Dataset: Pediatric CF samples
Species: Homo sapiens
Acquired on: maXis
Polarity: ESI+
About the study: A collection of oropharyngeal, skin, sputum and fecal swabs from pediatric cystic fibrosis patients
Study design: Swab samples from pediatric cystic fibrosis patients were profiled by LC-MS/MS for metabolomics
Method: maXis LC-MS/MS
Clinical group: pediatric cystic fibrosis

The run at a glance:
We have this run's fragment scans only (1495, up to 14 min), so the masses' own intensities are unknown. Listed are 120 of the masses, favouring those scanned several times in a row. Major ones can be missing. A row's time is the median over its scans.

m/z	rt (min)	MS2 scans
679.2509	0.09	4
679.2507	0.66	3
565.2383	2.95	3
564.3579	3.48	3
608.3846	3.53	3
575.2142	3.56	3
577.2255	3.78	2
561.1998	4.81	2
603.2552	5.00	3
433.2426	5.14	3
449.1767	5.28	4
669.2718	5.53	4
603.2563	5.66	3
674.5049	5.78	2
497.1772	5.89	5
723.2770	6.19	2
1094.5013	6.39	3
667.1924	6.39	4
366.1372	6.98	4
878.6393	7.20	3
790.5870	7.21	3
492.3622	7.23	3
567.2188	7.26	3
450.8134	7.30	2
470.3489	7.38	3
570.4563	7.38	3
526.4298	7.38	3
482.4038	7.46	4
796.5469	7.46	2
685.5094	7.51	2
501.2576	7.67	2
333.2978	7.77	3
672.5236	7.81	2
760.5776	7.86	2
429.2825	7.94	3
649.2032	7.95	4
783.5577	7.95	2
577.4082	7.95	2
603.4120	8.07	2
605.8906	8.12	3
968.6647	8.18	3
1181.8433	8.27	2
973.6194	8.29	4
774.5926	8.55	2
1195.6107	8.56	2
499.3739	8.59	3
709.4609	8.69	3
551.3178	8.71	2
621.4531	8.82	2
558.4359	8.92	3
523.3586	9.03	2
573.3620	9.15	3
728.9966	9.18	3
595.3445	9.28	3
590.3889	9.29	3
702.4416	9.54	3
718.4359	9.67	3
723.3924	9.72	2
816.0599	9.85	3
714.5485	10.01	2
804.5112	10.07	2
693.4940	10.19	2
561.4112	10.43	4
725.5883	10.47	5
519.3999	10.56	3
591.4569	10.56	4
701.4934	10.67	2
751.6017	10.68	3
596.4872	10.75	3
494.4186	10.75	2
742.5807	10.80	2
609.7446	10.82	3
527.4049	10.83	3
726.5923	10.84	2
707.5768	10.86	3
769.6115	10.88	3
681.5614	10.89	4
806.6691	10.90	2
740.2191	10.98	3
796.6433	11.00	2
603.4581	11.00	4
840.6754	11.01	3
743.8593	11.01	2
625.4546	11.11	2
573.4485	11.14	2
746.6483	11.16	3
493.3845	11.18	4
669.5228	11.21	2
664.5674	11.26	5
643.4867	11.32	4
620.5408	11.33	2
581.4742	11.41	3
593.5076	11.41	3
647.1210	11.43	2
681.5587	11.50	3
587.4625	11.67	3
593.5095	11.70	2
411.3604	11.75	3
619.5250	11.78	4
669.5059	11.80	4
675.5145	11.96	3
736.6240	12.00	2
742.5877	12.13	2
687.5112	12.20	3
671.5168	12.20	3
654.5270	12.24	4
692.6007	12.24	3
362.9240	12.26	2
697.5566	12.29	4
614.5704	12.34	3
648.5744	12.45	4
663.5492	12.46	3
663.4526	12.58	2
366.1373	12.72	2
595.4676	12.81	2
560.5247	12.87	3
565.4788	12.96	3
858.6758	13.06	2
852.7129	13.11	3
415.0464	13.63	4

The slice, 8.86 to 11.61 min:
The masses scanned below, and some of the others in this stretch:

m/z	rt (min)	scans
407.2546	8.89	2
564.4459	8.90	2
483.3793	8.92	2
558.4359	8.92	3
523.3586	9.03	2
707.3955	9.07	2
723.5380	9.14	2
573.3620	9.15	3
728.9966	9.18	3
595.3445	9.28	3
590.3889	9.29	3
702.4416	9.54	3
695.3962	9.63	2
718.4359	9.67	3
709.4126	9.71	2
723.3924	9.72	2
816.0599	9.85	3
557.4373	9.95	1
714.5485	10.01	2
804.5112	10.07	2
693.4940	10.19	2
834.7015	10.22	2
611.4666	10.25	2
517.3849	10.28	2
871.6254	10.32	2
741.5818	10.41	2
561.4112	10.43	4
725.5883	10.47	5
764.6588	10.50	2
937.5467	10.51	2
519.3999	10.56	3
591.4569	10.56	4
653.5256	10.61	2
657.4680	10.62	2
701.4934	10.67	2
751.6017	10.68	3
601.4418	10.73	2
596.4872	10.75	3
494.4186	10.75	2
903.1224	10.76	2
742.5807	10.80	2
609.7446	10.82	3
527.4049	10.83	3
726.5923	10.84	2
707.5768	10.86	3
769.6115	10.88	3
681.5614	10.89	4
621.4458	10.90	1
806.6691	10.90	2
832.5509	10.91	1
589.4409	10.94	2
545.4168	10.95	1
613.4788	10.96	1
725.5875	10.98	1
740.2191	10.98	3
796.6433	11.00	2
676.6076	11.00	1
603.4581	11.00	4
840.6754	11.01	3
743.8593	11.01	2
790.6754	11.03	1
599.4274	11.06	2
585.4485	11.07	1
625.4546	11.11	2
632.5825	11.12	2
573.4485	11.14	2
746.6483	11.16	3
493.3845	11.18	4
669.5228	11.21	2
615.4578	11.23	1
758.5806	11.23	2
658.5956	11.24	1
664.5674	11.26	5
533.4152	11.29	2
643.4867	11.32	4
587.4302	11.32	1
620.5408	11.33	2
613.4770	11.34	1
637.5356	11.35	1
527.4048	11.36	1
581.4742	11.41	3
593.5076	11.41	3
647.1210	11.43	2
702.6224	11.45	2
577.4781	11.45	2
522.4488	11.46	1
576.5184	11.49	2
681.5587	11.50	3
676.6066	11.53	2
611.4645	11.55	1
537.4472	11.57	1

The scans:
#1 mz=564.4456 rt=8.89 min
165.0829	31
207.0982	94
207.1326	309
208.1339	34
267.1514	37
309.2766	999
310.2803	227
[M+NH4]+ of C30H58O8; a weak lead is CCCCCCCCC=CCCCCCCCC(=O)OCCOCCOCCOCCOCCOCCO or something close to it. (p = 0.65).
Peak formulas, by exact mass:
309.2766: C20H37O2+

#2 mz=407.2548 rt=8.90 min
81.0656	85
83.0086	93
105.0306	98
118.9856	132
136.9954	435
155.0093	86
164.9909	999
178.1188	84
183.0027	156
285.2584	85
Best ion formula, uncertain: C20H40O6P+. Some main peaks are unassigned, so the spectrum may be mixed.

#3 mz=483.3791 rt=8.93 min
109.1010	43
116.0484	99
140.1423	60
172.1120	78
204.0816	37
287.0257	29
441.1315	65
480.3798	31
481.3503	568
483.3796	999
Best ion formula, uncertain: C30H52NaO3+. A better scan would help confirm this.

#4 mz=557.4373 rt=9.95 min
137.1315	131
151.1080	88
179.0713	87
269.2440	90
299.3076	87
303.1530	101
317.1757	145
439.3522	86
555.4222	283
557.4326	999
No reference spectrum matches. Formula: undetermined. By mass alone: 137.1315 C10H17+.

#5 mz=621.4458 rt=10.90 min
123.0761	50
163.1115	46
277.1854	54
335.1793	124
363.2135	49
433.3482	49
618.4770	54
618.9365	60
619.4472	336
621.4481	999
Best ion formula, uncertain: C38H62NaO5+. This ion alone may not settle the call.

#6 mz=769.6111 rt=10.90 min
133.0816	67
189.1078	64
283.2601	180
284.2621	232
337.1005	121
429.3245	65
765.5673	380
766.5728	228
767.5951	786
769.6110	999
Best ion formula, uncertain: C43H86NaO9+. This ion alone may not settle the call.

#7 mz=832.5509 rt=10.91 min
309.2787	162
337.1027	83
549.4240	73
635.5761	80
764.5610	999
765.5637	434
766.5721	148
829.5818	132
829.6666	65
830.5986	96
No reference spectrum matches. Formula: undetermined.

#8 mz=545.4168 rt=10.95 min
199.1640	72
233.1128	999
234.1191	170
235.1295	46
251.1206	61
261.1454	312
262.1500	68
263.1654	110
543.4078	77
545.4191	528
Best ion formula, uncertain: C32H58NaO5+. A better scan would help confirm this.

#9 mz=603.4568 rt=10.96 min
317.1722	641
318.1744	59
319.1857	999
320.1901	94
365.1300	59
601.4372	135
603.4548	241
Best ion formula, uncertain: C35H64NaO6+. (p = 0.61).
Candidates for C35H64O6 [M+Na]+, with the chance of each:
Longifolicin, CCCCCCCCCCCCCCC(O)C1CCC(C(O)CCC(O)CCCCCCCC2=CC(C)OC2=O)O1, p=0.04
Corossoline, CCCCCCCCCCCCC(O)C1CCC(C(O)CCCCC(O)CCCCCCCC2=CC(C)OC2=O)O1, p=0.03
4-deoxyannoreticuin, CCCCCCCCCCCCC(O)C1CCC(C(O)CCCCCC(O)CCCCCCC2=CC(C)OC2=O)O1, p=0.03
other, p=0.90
Peak formulas, by exact mass:
319.1857: C17H28NaO4+
603.4548: precursor

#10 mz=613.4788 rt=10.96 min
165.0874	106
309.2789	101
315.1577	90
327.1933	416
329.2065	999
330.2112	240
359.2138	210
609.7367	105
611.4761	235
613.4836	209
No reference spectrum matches. Formula: undetermined.

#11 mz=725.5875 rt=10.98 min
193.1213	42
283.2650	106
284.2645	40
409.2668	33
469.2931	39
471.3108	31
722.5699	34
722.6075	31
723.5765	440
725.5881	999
Best ion formula, uncertain: C41H82NaO8+. This ion alone may not settle the call.

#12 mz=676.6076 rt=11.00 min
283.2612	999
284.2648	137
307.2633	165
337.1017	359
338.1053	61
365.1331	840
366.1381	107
Likely CCCCCCCCCCCCCCCC(=O)OCCOCCOCCOCCOCCOCCCCCCCCCCCCC or a close isomer (C39H78O7, [M+NH4]+).

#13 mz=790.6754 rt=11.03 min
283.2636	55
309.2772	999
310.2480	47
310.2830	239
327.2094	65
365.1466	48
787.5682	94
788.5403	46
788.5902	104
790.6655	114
Likely formula C45H88O9 ([M+NH4]+, ion C45H92NO9+). A better scan would help confirm this. (p = 0.74).
Candidates for C45H88O9 [M+NH4]+, with the chance of each:
CCCCCCCCC=CCCCCCCCC(=O)OCCOCCOCCOCCOCCOCCOCCOCCCCCCCCCCCCC (in silico), p=0.15
other, p=0.85
Peak formulas, by exact mass:
283.2636: C18H35O2+
309.2772: C20H37O2+
790.6655: precursor

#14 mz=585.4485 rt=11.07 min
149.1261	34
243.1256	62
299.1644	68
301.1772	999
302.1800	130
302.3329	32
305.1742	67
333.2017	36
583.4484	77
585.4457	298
Best ion formula, uncertain: C37H61O5+. A better scan would help confirm this.

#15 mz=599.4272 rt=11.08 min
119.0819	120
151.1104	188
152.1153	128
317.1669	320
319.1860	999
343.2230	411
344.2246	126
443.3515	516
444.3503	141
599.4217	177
Best ion formula, uncertain: C37H59O6+. A better scan would help confirm this. Some main peaks are unassigned, so the spectrum may be mixed.

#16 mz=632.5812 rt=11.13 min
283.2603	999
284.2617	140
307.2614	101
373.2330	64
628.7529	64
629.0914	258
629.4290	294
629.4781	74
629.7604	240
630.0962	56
Best ion formula, uncertain: C37H78NO6+. Some main peaks are unassigned, so the spectrum may be mixed.

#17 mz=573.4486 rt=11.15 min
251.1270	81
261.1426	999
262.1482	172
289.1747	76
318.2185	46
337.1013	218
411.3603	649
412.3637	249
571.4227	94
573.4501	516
The ion is C36H61O5+. A better scan would help confirm this. Some main peaks are unassigned, so the spectrum may be mixed.

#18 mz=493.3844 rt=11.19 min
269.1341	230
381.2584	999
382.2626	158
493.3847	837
Likely formula C28H54O5 ([M+Na]+, ion C28H54NaO5+). (p = 0.84).
Candidates for C28H54O5 [M+Na]+, with the chance of each:
2-ethylhexyl 6-[6-(2-ethylhexoxy)-6-oxohexoxy]hexanoate, CCCCC(CC)COC(=O)CCCCCOCCCCCC(=O)OCC(CC)CCCC, p=0.21
CCCCC(CC)COC(=O)CC(OCC(CC)CCCC)C(=O)OCC(CC)CCCC (in silico), p=0.03
other, p=0.76
Peak formulas, by exact mass:
269.1341: C12H22NaO5+
381.2584: C20H38NaO5+ loss of C8H16
493.3847: precursor

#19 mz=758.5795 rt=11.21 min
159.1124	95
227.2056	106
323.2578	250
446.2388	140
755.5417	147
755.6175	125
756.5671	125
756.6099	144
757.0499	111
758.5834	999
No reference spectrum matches. Formula: undetermined. By mass alone: 159.1124 C7H15N2O2+.

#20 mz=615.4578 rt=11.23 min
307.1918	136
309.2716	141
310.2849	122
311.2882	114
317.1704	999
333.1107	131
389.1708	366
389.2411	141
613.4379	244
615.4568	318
Best ion formula, uncertain: C36H64NaO6+. A better scan would help confirm this.

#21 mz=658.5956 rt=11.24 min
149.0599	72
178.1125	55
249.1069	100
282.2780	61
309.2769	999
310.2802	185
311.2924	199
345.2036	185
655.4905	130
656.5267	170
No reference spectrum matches. Candidate ion formulas, none certain: C39H80NO6+ 0.68. Top candidate: [M+NH4]+ of C39H76O6. Assuming C39H80NO6+: fragments: 311.2924 C20H39O2+, 309.2769 C20H37O2+, 282.2780 C18H36NO+, 149.0599 C9H9O2+.

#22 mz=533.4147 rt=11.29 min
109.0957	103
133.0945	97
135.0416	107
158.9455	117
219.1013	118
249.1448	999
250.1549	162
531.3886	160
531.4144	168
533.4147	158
Best ion formula, uncertain: C31H58NaO5+.
Peak formulas, by exact mass:
135.0416: C6H8NaO2+
249.1448: C13H22NaO3+
250.1549: C15H22O3+•
533.4147: precursor

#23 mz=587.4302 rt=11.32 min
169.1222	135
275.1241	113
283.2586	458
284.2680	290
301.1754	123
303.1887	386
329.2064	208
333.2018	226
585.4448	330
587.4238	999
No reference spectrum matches. Formula: undetermined. By mass alone: 169.1222 C10H17O2+.

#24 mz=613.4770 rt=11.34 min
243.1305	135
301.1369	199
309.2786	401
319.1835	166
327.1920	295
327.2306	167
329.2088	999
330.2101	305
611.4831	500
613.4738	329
Best ion formula, uncertain: C39H65O5+. A better scan would help confirm this.

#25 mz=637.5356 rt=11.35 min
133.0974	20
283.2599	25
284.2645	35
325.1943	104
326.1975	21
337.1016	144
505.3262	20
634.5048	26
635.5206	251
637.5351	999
Best ion formula, uncertain: C39H73O6+. A better scan would help confirm this.

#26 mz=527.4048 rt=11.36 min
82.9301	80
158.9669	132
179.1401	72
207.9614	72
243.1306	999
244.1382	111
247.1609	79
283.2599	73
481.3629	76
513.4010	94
Best ion formula, uncertain: C29H55N2O6+. A better scan would help confirm this. Some main peaks are unassigned, so the spectrum may be mixed.

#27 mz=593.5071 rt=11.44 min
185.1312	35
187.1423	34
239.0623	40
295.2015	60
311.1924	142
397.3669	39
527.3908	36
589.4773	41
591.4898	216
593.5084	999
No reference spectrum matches. Formula: undetermined.

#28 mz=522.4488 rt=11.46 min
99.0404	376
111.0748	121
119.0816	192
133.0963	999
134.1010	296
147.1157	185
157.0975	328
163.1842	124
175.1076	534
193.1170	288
Best ion formula, uncertain: C32H60NO4+. A better scan would help confirm this. Some main peaks are unassigned, so the spectrum may be mixed.

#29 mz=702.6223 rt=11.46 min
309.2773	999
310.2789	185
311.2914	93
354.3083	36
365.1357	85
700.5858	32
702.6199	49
Best ion formula, uncertain: C41H84NO7+. (p = 0.55).
Peak formulas, by exact mass:
309.2773: C20H37O2+
702.6199: precursor

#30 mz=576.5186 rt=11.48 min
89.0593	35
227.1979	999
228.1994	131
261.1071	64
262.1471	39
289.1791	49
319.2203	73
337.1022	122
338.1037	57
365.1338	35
The ion is C33H70NO6+. A better scan would help confirm this. Some main peaks are unassigned, so the spectrum may be mixed.

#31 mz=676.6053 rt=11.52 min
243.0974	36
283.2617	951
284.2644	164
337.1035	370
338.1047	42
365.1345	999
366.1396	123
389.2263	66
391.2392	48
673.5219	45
Best ion formula, uncertain: C39H82NO7+.

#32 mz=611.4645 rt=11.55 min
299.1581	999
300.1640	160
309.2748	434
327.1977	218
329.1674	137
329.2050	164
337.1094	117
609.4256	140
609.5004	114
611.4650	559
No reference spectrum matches. Formula: undetermined.

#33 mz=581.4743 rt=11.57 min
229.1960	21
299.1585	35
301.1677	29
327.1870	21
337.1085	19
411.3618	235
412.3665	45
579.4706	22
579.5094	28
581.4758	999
Best ion formula, uncertain: C33H66NaO6+. This ion alone may not settle the call.

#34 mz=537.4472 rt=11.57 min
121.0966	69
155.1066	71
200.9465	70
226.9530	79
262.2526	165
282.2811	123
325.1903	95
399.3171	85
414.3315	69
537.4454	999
Best ion formula, uncertain: C31H62NaO5+. This ion alone may not settle the call.

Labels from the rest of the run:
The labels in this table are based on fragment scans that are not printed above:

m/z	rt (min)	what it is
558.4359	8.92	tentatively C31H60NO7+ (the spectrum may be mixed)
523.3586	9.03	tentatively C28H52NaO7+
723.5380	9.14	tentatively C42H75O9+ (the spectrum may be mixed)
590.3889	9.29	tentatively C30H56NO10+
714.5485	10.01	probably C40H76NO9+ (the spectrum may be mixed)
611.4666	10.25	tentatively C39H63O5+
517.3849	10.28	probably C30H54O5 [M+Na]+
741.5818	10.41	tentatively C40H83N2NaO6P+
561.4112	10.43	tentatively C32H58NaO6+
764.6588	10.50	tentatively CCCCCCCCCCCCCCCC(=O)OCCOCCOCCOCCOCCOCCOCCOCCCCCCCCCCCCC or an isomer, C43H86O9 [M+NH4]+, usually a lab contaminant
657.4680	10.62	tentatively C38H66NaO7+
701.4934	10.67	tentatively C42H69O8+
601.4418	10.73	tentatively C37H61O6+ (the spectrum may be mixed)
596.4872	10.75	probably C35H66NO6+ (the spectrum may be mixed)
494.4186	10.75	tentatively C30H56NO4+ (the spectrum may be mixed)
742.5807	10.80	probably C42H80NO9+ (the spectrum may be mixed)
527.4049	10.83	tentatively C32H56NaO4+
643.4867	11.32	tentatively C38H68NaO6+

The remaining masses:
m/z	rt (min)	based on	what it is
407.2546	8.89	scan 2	tentatively C20H40O6P+ (the spectrum may be mixed)
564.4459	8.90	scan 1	tentatively CCCCCCCCC=CCCCCCCCC(=O)OCCOCCOCCOCCOCCOCCO or an isomer, C30H58O8 [M+NH4]+, usually a lab contaminant
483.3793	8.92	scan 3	tentatively C30H52NaO3+
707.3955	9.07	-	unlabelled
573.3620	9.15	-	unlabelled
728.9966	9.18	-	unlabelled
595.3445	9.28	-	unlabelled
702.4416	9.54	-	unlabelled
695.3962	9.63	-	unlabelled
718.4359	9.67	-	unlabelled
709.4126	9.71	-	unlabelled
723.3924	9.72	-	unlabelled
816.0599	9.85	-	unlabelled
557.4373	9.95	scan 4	unlabelled
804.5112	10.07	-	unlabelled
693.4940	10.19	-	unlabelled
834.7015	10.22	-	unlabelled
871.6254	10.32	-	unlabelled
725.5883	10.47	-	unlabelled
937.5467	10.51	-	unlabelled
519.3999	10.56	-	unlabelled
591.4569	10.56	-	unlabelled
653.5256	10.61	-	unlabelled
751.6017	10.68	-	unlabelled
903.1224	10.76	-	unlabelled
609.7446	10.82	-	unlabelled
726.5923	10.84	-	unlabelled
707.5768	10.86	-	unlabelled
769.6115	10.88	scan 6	tentatively C43H86NaO9+
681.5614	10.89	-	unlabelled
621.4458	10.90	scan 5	tentatively C38H62NaO5+
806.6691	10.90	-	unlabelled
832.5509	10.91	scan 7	unlabelled
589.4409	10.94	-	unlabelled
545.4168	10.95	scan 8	tentatively C32H58NaO5+
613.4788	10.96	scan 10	unlabelled
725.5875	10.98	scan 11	tentatively C41H82NaO8+
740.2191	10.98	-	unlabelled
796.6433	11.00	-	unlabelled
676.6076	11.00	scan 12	likely CCCCCCCCCCCCCCCC(=O)OCCOCCOCCOCCOCCOCCCCCCCCCCCCC or an isomer, C39H78O7 [M+NH4]+, usually a lab contaminant
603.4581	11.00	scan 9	tentatively C35H64NaO6+
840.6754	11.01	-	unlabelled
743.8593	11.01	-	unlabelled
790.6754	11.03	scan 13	probably C45H88O9 [M+NH4]+
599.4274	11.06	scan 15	tentatively C37H59O6+ (the spectrum may be mixed)
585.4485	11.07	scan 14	tentatively C37H61O5+
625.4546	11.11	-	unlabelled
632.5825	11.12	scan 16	tentatively C37H78NO6+ (the spectrum may be mixed)
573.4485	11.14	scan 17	probably C36H61O5+ (the spectrum may be mixed)
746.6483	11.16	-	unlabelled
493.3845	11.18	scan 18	probably C28H54O5 [M+Na]+
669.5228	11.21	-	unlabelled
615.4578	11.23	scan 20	tentatively C36H64NaO6+
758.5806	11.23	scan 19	unlabelled
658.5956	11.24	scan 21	unlabelled
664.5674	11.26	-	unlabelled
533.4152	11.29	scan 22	tentatively C31H58NaO5+
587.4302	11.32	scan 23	unlabelled
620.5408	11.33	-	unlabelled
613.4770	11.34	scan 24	tentatively C39H65O5+
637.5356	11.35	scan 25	tentatively C39H73O6+
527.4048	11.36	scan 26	tentatively C29H55N2O6+ (the spectrum may be mixed)
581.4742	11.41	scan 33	tentatively C33H66NaO6+
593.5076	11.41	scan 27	unlabelled
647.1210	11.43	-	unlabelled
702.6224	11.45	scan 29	tentatively C41H84NO7+
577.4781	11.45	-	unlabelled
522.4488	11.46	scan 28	tentatively C32H60NO4+ (the spectrum may be mixed)
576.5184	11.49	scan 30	probably C33H70NO6+ (the spectrum may be mixed)
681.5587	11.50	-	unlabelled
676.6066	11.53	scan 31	tentatively C39H82NO7+
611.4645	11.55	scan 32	unlabelled
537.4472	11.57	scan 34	tentatively C31H62NaO5+